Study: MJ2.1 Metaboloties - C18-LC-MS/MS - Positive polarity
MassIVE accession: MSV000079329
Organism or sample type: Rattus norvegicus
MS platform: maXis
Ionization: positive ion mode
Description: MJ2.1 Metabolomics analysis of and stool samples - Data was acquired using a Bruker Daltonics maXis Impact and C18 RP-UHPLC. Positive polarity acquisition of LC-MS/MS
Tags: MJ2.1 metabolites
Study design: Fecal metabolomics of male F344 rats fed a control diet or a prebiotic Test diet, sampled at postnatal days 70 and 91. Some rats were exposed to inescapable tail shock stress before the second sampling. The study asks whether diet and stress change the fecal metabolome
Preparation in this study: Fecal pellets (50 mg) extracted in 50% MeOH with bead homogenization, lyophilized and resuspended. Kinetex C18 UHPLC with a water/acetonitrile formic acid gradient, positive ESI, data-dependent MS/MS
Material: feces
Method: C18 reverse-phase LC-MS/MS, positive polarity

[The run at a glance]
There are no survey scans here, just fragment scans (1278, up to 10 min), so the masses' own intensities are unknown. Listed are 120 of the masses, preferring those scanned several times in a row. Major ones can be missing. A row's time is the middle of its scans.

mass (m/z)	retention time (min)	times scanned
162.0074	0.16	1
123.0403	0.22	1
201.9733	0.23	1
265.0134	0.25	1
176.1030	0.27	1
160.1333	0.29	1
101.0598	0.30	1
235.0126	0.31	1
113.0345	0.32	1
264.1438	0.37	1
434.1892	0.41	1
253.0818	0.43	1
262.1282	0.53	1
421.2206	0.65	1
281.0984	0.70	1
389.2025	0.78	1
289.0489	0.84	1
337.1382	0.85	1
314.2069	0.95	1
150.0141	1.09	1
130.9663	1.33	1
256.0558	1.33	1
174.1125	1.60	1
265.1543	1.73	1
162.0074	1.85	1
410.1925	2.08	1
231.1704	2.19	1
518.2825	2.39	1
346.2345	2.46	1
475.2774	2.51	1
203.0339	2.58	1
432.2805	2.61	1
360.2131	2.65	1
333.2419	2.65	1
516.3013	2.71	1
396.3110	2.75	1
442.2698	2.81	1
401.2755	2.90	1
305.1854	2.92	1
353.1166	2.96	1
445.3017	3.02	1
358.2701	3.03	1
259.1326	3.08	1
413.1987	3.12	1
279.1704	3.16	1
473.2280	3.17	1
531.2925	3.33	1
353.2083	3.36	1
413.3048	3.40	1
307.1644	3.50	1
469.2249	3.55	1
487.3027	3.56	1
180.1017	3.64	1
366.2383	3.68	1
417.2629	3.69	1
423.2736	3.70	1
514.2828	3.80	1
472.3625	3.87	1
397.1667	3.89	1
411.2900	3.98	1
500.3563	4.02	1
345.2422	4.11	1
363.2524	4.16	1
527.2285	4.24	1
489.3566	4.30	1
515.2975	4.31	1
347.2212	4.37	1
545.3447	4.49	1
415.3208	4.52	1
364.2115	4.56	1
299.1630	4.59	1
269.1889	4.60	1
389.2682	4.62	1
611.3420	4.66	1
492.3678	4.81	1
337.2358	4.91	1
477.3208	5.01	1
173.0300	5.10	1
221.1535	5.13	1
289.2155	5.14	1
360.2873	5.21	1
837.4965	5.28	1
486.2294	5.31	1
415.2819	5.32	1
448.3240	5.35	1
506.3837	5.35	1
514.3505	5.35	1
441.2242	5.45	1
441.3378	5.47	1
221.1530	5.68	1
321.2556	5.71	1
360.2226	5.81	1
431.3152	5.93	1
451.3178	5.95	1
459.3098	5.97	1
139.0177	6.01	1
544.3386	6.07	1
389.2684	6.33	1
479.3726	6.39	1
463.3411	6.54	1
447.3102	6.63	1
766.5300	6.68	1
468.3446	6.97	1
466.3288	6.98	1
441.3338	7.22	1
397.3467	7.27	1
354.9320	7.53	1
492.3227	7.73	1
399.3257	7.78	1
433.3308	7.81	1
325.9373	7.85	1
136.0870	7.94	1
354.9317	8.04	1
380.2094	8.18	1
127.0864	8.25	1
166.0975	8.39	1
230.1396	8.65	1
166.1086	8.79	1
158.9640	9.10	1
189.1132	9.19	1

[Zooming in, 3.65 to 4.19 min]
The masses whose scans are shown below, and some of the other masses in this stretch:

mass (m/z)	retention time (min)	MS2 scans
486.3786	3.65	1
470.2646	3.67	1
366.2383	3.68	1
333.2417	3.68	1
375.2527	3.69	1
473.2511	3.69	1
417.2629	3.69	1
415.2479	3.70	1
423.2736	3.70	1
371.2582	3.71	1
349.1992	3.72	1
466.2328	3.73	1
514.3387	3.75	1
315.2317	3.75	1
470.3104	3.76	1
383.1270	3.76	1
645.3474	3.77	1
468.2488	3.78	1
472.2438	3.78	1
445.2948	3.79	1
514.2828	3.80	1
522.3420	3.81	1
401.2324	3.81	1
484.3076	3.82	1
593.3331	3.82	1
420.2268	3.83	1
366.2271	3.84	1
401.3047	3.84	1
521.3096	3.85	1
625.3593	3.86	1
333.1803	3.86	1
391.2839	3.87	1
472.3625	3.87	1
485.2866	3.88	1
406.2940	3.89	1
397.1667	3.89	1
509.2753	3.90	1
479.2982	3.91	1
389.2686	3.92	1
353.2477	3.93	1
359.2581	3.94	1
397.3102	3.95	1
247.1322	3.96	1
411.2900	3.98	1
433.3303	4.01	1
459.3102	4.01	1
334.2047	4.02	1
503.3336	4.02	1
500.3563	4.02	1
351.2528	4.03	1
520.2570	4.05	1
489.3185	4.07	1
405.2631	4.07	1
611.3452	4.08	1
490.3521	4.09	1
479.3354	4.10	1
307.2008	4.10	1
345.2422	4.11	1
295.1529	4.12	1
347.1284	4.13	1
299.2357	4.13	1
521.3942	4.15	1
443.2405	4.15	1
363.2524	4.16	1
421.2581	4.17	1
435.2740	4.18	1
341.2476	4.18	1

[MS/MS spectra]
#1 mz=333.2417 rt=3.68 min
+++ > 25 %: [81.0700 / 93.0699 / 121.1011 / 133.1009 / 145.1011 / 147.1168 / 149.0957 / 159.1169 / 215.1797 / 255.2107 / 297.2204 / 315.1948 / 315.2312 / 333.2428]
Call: Ion C21H33O3+, likely [M+H]+ of C21H32O3; structure open. (p = 0.89).
Annotated peaks:
  333.2428 C21H33O3+ (precursor)
  315.2312 C21H31O2+
  297.2204 C21H29O+
  255.2107 C19H27+
  215.1797 C16H23+
  159.1169 C12H15+
  149.0957 C10H13O+
  147.1168 C11H15+
  145.1011 C11H13+
  133.1009 C10H13+
  121.1011 C9H13+
  93.0699 C7H9+
  81.0700 C6H9+

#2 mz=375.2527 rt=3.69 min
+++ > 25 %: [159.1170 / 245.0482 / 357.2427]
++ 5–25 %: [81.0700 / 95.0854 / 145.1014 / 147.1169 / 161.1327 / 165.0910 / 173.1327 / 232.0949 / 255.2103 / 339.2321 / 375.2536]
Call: Ion C23H35O4+, likely [M+H]+ of C23H34O4; structure open. (p = 0.70).
Annotated peaks:
  375.2536 C23H35O4+ (precursor)
  357.2427 C23H33O3+
  339.2321 C23H31O2+
  255.2103 C19H27+
  173.1327 C13H17+
  165.0910 C10H13O2+
  161.1327 C12H17+
  159.1170 C12H15+
  147.1169 C11H15+
  145.1014 C11H13+
  95.0854 C7H11+
  81.0700 C6H9+
Candidates for C23H34O4 [M+H]+, with the chance of each:
  CC12CCC(O)CC1CCC1C2CCC2(C)C3CCC12OC1OC(=O)CC13: 18%
  CC12CCC(O)CC1CCC1C2CCC2(C)C1CCC2(O)C1=CC(=O)OC1: 11%
  CCC(C1=CC(=O)OC1)C1(C)CCC2C(CCC3CC(O)CCC32C)C1=O: 7%
  Digitoxigenin, CC12CCC(O)CC1CCC1C2CCC2(C)C(C3=CC(=O)OC3)CCC12O: 6%
  something else: 58%

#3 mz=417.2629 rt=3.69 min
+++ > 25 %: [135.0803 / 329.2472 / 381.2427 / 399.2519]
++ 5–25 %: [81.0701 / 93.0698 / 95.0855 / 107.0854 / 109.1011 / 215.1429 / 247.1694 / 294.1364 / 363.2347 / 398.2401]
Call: The ion is C25H37O5+. (p = 1.00).
Annotated peaks:
  399.2519 C25H35O4+
  381.2427 C25H33O3+
  329.2472 C22H33O2+
  247.1694 C16H23O2+
  215.1429 C15H19O+
  135.0803 C9H11O+
  109.1011 C8H13+
  107.0854 C8H11+
  95.0855 C7H11+
  93.0698 C7H9+
  81.0701 C6H9+

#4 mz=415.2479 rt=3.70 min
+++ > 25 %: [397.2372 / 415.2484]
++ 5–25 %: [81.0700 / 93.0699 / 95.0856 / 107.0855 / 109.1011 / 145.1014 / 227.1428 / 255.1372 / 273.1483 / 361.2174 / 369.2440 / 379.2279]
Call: The ion is C25H35O5+. (p = 0.98).
Annotated peaks:
  415.2484 C25H35O5+ (precursor)
  397.2372 C25H33O4+
  379.2279 C25H31O3+
  369.2440 C24H33O3+
  361.2174 C25H29O2+
  273.1483 C17H21O3+
  255.1372 C17H19O2+
  227.1428 C16H19O+
  145.1014 C11H13+
  109.1011 C8H13+
  107.0855 C8H11+
  95.0856 C7H11+
  93.0699 C7H9+
  81.0700 C6H9+

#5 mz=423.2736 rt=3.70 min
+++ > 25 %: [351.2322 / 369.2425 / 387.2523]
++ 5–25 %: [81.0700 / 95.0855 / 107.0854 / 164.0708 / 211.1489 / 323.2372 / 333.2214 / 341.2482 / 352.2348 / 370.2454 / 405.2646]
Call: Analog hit: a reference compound | CC(CCC(=O)O)C1CCC2C3C(=O)C(O)C4CC(O)CCC4(C)C3CCC12C | [M+H]+ | delta +15.9949 | +O. That gives C24H38O6 ([M+H]+). The scaffold is a hypothesis.
Annotated peaks:
  405.2646 C24H37O5+
  387.2523 C24H35O4+
  369.2425 C24H33O3+
  351.2322 C24H31O2+
  341.2482 C23H33O2+
  333.2214 C24H29O+
  323.2372 C23H31O+
  211.1489 C16H19+
  107.0854 C8H11+
  95.0855 C7H11+
  81.0700 C6H9+

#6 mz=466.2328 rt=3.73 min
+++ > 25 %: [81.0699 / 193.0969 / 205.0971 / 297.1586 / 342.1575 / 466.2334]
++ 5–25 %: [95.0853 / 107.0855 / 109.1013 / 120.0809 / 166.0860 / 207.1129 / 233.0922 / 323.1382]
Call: Ion formula probably C26H32N3O5+. This ion alone may not settle the call. (p = 0.56).
Annotated peaks:
  466.2334 C26H32N3O5+ (precursor)
  342.1575 C19H22N2O4+•
  323.1382 C19H19N2O3+
  297.1586 C18H21N2O2+
  233.0922 C12H13N2O3+
  207.1129 C11H15N2O2+
  205.0971 C11H13N2O2+
  193.0969 C10H13N2O2+
  166.0860 C9H12NO2+
  120.0809 C8H10N+
  109.1013 C8H13+
  107.0855 C8H11+
  95.0853 C7H11+
  81.0699 C6H9+

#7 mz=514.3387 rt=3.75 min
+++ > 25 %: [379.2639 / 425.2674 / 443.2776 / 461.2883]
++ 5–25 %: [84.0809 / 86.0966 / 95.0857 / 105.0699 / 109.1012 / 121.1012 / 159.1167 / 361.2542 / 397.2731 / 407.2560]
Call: Ion C27H48NO8+, likely [M+NH4]+ of C27H44O8; structure open. (p = 0.93).
Annotated peaks:
  461.2883 C27H41O6+
  443.2776 C27H39O5+
  425.2674 C27H37O4+
  397.2731 C26H37O3+
  379.2639 C26H35O2+
  159.1167 C12H15+
  121.1012 C9H13+
  109.1012 C8H13+
  105.0699 C8H9+
  95.0857 C7H11+

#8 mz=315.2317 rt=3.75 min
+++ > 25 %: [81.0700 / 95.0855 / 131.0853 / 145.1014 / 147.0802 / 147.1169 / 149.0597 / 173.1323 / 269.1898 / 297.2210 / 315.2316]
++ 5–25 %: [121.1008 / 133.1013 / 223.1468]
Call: Elutes with scan 1, and together they fit one molecule, C21H32O3, as [M+H]+ there and [M+H-H2O]+ here. The ion is then C21H31O2+.
Annotated peaks:
  315.2316 C21H31O2+ (precursor)
  297.2210 C21H29O+
  269.1898 C19H25O+
  173.1323 C13H17+
  149.0597 C9H9O2+
  147.1169 C11H15+
  147.0802 C10H11O+
  145.1014 C11H13+
  133.1013 C10H13+
  131.0853 C10H11+
  121.1008 C9H13+
  95.0855 C7H11+
  81.0700 C6H9+

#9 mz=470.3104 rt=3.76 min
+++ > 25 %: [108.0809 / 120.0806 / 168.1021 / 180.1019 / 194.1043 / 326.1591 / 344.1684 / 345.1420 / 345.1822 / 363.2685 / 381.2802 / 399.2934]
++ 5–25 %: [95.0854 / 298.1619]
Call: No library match. Formula: undetermined. By mass alone: 120.0806 C8H10N+, 108.0809 C7H10N+, 95.0854 C7H11+.

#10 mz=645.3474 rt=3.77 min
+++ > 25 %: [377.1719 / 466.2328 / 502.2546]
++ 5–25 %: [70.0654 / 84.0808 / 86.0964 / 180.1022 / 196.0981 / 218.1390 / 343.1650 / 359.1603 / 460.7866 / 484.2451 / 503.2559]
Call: Ion C33H49N4O9+, likely [M+H]+ of C33H48N4O9; structure open. (p = 0.72).
Annotated peaks:
  502.2546 C26H36N3O7+
  484.2451 C26H34N3O6+
  466.2328 C26H32N3O5+
  377.1719 C19H25N2O6+
  359.1603 C19H23N2O5+
  343.1650 C19H23N2O4+
  218.1390 C10H20NO4+
  180.1022 C10H14NO2+
  86.0964 C5H12N+
  84.0808 C5H10N+
  70.0654 C4H8N+

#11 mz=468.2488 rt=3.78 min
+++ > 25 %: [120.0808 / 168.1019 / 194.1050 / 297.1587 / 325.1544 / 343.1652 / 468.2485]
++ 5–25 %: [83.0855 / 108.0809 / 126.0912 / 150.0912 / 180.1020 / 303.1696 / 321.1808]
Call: Ion formula probably C26H34N3O5+. (p = 0.77).
Annotated peaks:
  468.2485 C26H34N3O5+ (precursor)
  343.1652 C19H23N2O4+
  325.1544 C19H21N2O3+
  321.1808 C17H25N2O4+
  303.1696 C17H23N2O3+
  297.1587 C18H21N2O2+
  194.1050 C10H14N2O2+•
  180.1020 C10H14NO2+
  168.1019 C9H14NO2+
  150.0912 C9H12NO+
  126.0912 C7H12NO+
  120.0808 C8H10N+
  108.0809 C7H10N+
  83.0855 C6H11+

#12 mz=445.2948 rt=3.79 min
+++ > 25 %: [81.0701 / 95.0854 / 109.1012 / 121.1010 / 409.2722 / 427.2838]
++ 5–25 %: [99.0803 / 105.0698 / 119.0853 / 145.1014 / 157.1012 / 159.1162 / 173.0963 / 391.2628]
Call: The ion is C27H41O5+. (p = 0.99).
Annotated peaks:
  427.2838 C27H39O4+
  409.2722 C27H37O3+
  391.2628 C27H35O2+
  173.0963 C12H13O+
  159.1162 C12H15+
  157.1012 C12H13+
  145.1014 C11H13+
  121.1010 C9H13+
  119.0853 C9H11+
  109.1012 C8H13+
  105.0698 C8H9+
  99.0803 C6H11O+
  95.0854 C7H11+
  81.0701 C6H9+

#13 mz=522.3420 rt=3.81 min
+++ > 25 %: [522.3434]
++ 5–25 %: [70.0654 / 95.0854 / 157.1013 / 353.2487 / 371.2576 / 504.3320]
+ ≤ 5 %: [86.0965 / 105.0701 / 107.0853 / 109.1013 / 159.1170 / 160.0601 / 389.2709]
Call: Ion formula probably C29H48NO7+. (p = 0.80).
Annotated peaks:
  522.3434 C29H48NO7+ (precursor)
  504.3320 C29H46NO6+
  389.2709 C27H35NO+•
  371.2576 C24H35O3+
  160.0601 C6H10NO4+
  159.1170 C12H15+
  157.1013 C12H13+
  109.1013 C8H13+
  107.0853 C8H11+
  105.0701 C8H9+
  95.0854 C7H11+
  86.0965 C5H12N+
  70.0654 C4H8N+

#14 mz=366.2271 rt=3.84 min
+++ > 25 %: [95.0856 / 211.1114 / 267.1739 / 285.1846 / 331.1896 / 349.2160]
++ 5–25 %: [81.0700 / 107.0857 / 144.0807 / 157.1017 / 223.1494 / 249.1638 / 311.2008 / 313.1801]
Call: Ion C20H32NO5+, likely [M+NH4]+ of C20H28O5; structure open. (p = 0.99).
Annotated peaks:
  331.1896 C20H27O4+
  313.1801 C20H25O3+
  285.1846 C19H25O2+
  267.1739 C19H23O+
  249.1638 C19H21+
  157.1017 C12H13+
  107.0857 C8H11+
  95.0856 C7H11+
  81.0700 C6H9+
Candidates for C20H28O5 [M+NH4]+, with the chance of each:
  C=C1C(=O)C23CCC4C(C)(C(=O)O)CCCC4(C)C2(O)C(O)CC1C3: 6%
  Geopyxin A, C=C1C(=O)C23CC1CCC2C1(C)C(O)CCC(C)(C(=O)O)C1CC3O: 5%
  C=C1C(=O)C23C(O)CC4C(C)(C(=O)O)CCCC4(C)C2CCC1C3O: 3%
  something else: 86%

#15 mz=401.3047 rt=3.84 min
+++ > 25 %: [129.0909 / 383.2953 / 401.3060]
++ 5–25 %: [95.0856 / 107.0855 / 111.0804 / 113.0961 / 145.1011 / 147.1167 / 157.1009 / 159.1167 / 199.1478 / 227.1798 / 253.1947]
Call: The ion is C26H41O3+. (p = 1.00).
Annotated peaks:
  401.3060 C26H41O3+ (precursor)
  383.2953 C26H39O2+
  253.1947 C19H25+
  227.1798 C17H23+
  199.1478 C15H19+
  159.1167 C12H15+
  157.1009 C12H13+
  147.1167 C11H15+
  145.1011 C11H13+
  129.0909 C7H13O2+
  113.0961 C7H13O+
  111.0804 C7H11O+
  107.0855 C8H11+
  95.0856 C7H11+

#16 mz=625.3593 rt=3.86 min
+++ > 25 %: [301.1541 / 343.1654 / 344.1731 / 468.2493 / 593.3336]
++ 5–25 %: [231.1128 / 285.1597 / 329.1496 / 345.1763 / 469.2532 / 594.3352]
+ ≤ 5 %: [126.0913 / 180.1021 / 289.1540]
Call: Ion C34H49N4O7+, likely [M+H]+ of C34H48N4O7; structure open. (p = 0.98).
Annotated peaks:
  593.3336 C33H45N4O6+
  468.2493 C26H34N3O5+
  344.1731 C19H24N2O4+•
  343.1654 C19H23N2O4+
  329.1496 C18H21N2O4+
  301.1541 C17H21N2O3+
  289.1540 C16H21N2O3+
  285.1597 C17H21N2O2+
  231.1128 C13H15N2O2+
  180.1021 C10H14NO2+
  126.0913 C7H12NO+

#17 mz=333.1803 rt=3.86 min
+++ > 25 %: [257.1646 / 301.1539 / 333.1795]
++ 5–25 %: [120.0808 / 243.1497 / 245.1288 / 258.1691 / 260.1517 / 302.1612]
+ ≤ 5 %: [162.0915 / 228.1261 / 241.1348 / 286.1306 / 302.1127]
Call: Ion C18H25N2O4+, likely [M+H]+ of C18H24N2O4; structure open. (p = 0.98).
Annotated peaks:
  333.1795 C18H25N2O4+ (precursor)
  301.1539 C17H21N2O3+
  257.1646 C16H21N2O+
  245.1288 C14H17N2O2+
  243.1497 C15H19N2O+
  162.0915 C10H12NO+
  120.0808 C8H10N+

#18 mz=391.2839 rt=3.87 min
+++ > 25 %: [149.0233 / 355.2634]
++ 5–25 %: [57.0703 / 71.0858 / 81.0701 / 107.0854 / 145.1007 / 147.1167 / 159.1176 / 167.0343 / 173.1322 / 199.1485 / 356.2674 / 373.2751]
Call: The ion is C24H39O4+. (p = 1.00).
Annotated peaks:
  373.2751 C24H37O3+
  355.2634 C24H35O2+
  199.1485 C15H19+
  173.1322 C13H17+
  167.0343 C8H7O4+
  159.1176 C12H15+
  149.0233 C8H5O3+
  147.1167 C11H15+
  145.1007 C11H13+
  107.0854 C8H11+
  81.0701 C6H9+
  71.0858 C5H11+
  57.0703 C4H9+

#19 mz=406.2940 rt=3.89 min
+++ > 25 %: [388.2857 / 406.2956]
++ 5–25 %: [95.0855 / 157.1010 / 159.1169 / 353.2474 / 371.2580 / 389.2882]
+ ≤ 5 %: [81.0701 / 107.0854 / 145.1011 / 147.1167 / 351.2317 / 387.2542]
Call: The ion is C24H40NO4+. (p = 0.97).
Annotated peaks:
  406.2956 C24H40NO4+ (precursor)
  388.2857 C24H38NO3+
  371.2580 C24H35O3+
  353.2474 C24H33O2+
  159.1169 C12H15+
  157.1010 C12H13+
  147.1167 C11H15+
  145.1011 C11H13+
  107.0854 C8H11+
  95.0855 C7H11+
  81.0701 C6H9+

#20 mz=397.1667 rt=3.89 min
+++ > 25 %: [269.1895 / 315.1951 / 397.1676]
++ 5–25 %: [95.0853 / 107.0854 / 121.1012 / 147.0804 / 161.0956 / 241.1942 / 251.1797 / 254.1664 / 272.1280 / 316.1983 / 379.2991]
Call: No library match. Candidate ion formulas, none certain: C20H29O6S+ 0.17. By mass alone: 121.1012 C9H13+, 107.0854 C8H11+, 95.0853 C7H11+.

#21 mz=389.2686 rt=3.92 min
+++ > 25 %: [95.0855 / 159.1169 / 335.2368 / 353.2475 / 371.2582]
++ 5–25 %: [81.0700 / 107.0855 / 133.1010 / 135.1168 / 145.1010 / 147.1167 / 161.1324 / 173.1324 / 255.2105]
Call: The ion is C24H37O4+. (p = 1.00).
Annotated peaks:
  371.2582 C24H35O3+
  353.2475 C24H33O2+
  335.2368 C24H31O+
  255.2105 C19H27+
  173.1324 C13H17+
  161.1324 C12H17+
  159.1169 C12H15+
  147.1167 C11H15+
  145.1010 C11H13+
  135.1168 C10H15+
  133.1010 C10H13+
  107.0855 C8H11+
  95.0855 C7H11+
  81.0700 C6H9+

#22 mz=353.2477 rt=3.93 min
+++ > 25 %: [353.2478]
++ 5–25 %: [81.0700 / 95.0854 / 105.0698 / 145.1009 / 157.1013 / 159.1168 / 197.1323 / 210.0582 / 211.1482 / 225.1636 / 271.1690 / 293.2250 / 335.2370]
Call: The ion is C24H33O2+. (p = 0.99). Likely class: Steroids and steroid derivatives. May be an in-source fragment.
Annotated peaks:
  353.2478 C24H33O2+ (precursor)
  335.2370 C24H31O+
  271.1690 C18H23O2+
  225.1636 C17H21+
  211.1482 C16H19+
  197.1323 C15H17+
  159.1168 C12H15+
  157.1013 C12H13+
  145.1009 C11H13+
  105.0698 C8H9+
  95.0854 C7H11+
  81.0700 C6H9+

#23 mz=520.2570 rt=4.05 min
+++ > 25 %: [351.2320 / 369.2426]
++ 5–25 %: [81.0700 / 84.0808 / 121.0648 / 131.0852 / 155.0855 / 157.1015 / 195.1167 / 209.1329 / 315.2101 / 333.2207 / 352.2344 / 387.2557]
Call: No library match. Formula: undetermined. By mass alone: 157.1015 C12H13+, 155.0855 C12H11+, 131.0852 C10H11+, 121.0648 C8H9O+, 84.0808 C5H10N+, 81.0700 C6H9+.

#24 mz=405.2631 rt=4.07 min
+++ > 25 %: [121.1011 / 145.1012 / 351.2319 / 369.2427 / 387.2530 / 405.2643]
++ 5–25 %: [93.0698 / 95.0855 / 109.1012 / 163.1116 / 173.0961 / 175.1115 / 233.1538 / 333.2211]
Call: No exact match. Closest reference: a known compound, CC(CCC(=O)O)C1CCC2C3C(=O)CC4CC(=O)CCC4(C)C3CCC12C ([M+H]+ 389.2686), shifted by +15.9949 (+O). Ion C24H37O5+, neutral C24H36O5. The scaffold is a hypothesis.
Annotated peaks:
  405.2643 C24H37O5+ (precursor)
  387.2530 C24H35O4+
  369.2427 C24H33O3+
  351.2319 C24H31O2+
  333.2211 C24H29O+
  175.1115 C12H15O+
  173.0961 C12H13O+
  163.1116 C11H15O+
  145.1012 C11H13+
  121.1011 C9H13+
  109.1012 C8H13+
  95.0855 C7H11+
  93.0698 C7H9+

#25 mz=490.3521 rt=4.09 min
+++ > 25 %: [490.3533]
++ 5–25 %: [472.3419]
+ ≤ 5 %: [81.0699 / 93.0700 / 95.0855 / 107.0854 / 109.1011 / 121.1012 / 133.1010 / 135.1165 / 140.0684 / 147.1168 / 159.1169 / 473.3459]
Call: The ion is C29H48NO5+. (p = 0.99).
Annotated peaks:
  490.3533 C29H48NO5+ (precursor)
  472.3419 C29H46NO4+
  159.1169 C12H15+
  147.1168 C11H15+
  135.1165 C10H15+
  133.1010 C10H13+
  121.1012 C9H13+
  109.1011 C8H13+
  107.0854 C8H11+
  95.0855 C7H11+
  93.0700 C7H9+
  81.0699 C6H9+

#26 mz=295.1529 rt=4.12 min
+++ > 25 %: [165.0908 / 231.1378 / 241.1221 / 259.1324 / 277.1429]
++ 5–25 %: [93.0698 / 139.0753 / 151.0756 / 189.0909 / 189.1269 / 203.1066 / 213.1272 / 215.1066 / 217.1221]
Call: Level 3: related to the [M+H]+ ion of Scalesin, C=C1C(=O)OC2C1CCC(=C)C1CCC(O)(CO)C12, with +CH2O (+30.0106 Da). Formula C16H22O5, [M+H]+. The scaffold is a hypothesis.
Annotated peaks:
  277.1429 C16H21O4+
  259.1324 C16H19O3+
  241.1221 C16H17O2+
  231.1378 C15H19O2+
  217.1221 C14H17O2+
  215.1066 C14H15O2+
  213.1272 C15H17O+
  203.1066 C13H15O2+
  189.1269 C13H17O+
  189.0909 C12H13O2+
  151.0756 C9H11O2+

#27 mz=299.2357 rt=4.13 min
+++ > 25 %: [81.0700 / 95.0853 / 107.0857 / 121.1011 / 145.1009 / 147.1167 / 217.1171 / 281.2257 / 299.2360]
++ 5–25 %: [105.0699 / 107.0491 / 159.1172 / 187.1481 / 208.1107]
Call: The ion is C21H31O+. (p = 1.00). Likely class: Steroids and steroid derivatives.
Annotated peaks:
  299.2360 C21H31O+ (precursor)
  281.2257 C21H29+
  187.1481 C14H19+
  159.1172 C12H15+
  147.1167 C11H15+
  145.1009 C11H13+
  121.1011 C9H13+
  107.0857 C8H11+
  107.0491 C7H7O+
  105.0699 C8H9+
  95.0853 C7H11+
  81.0700 C6H9+
Candidates, with the chance of each:
  5beta-pregnan-3,20-dione, CC(=O)C1CCC2C3CCC4CC(=O)CCC4(C)C3CCC12C as [M+H-H2O]+: 12%
  C=CC1CCC2(C)C(=CCC3C4CCC(=O)C4(C)CCC32)C1 as [M+H]+: 8%
  something else: 80%

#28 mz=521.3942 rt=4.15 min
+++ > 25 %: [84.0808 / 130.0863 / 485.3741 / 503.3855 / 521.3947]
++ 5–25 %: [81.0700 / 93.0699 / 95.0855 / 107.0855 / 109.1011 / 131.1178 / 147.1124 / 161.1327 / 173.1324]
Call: Ion C30H53N2O5+, likely [M+H]+ of C30H52N2O5; structure open. (p = 0.93). Likely class: Steroids and steroid derivatives.
Annotated peaks:
  521.3947 C30H53N2O5+ (precursor)
  503.3855 C30H51N2O4+
  485.3741 C30H49N2O3+
  173.1324 C13H17+
  161.1327 C12H17+
  147.1124 C6H15N2O2+
  131.1178 C6H15N2O+
  130.0863 C6H12NO2+
  109.1011 C8H13+
  107.0855 C8H11+
  95.0855 C7H11+
  93.0699 C7H9+
  84.0808 C5H10N+
  81.0700 C6H9+

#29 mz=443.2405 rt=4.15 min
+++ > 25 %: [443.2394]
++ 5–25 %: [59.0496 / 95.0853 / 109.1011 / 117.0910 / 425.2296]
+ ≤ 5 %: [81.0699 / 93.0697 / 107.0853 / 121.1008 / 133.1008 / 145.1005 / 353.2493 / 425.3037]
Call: Ion C24H36NaO6+, likely [M+Na]+ of C24H36O6; structure open. (p = 0.94).
Annotated peaks:
  443.2394 C24H36NaO6+ (precursor)
  425.2296 C24H34NaO5+
  145.1005 C11H13+
  133.1008 C10H13+
  121.1008 C9H13+
  117.0910 C6H13O2+
  109.1011 C8H13+
  107.0853 C8H11+
  95.0853 C7H11+
  93.0697 C7H9+
  81.0699 C6H9+
  59.0496 C3H7O+

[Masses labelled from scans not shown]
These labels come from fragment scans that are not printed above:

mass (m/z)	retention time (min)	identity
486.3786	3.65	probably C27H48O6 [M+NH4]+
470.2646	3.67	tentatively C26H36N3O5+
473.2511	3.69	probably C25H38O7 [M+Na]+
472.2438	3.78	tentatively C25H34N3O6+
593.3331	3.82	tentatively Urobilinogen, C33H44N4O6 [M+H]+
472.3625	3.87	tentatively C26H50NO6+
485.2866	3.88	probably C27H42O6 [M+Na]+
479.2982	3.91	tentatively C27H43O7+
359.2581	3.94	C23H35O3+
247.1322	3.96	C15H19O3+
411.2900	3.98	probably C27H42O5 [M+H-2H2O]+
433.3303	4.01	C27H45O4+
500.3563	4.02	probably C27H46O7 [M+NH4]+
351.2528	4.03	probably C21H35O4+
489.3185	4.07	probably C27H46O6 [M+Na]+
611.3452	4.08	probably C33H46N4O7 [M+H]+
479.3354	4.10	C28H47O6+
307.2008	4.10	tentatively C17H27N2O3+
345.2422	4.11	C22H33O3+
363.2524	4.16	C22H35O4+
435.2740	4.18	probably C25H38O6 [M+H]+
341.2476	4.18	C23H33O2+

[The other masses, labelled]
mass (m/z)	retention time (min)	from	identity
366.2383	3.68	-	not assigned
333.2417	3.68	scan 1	probably C21H32O3 [M+H]+
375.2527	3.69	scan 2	probably C23H34O4 [M+H]+
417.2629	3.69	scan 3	C25H37O5+
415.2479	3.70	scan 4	C25H35O5+
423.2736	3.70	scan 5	probably C24H38O6 [M+H]+
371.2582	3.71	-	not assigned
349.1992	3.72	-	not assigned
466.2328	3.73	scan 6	tentatively C26H32N3O5+
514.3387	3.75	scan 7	probably C27H44O8 [M+NH4]+
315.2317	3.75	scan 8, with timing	probably [M+H-H2O]+ of the molecule that gives 333.2417 (C21H32O3)
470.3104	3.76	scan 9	not assigned
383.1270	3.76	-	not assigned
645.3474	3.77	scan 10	probably C33H48N4O9 [M+H]+
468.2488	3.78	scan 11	tentatively C26H34N3O5+
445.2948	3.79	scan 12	C27H41O5+
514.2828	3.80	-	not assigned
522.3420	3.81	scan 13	tentatively C29H48NO7+
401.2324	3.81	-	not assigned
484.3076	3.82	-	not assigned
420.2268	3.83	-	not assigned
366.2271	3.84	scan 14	probably C20H28O5 [M+NH4]+
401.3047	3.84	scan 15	C26H41O3+
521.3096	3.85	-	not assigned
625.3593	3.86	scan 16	probably C34H48N4O7 [M+H]+
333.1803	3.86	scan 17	probably C18H24N2O4 [M+H]+
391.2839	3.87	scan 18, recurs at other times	C24H39O4+ (perhaps background, or a peak's tail)
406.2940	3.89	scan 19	C24H40NO4+
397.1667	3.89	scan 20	not assigned
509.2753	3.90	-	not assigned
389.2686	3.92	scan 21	C24H37O4+
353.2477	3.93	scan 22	C24H33O2+
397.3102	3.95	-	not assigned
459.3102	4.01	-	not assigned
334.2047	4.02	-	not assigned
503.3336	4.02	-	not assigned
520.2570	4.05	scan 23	not assigned
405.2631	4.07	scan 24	probably C24H36O5 [M+H]+
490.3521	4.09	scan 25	C29H48NO5+
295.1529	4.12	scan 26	probably C16H22O5 [M+H]+
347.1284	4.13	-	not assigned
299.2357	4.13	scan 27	C21H31O+
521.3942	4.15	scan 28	probably C30H52N2O5 [M+H]+
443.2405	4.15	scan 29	probably C24H36O6 [M+Na]+
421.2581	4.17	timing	probably [M+H]+ of the molecule that gives 443.2405 (C24H36O6)

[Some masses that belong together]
- At 3.68 min, 2 masses probably come from one molecule, C21H32O3: 333.2417 [M+H]+ and 315.2317 [M+H-H2O]+.
- At 4.15 min, 2 masses probably come from one molecule, C24H36O6: 443.2405 [M+Na]+ and 421.2581 [M+H]+.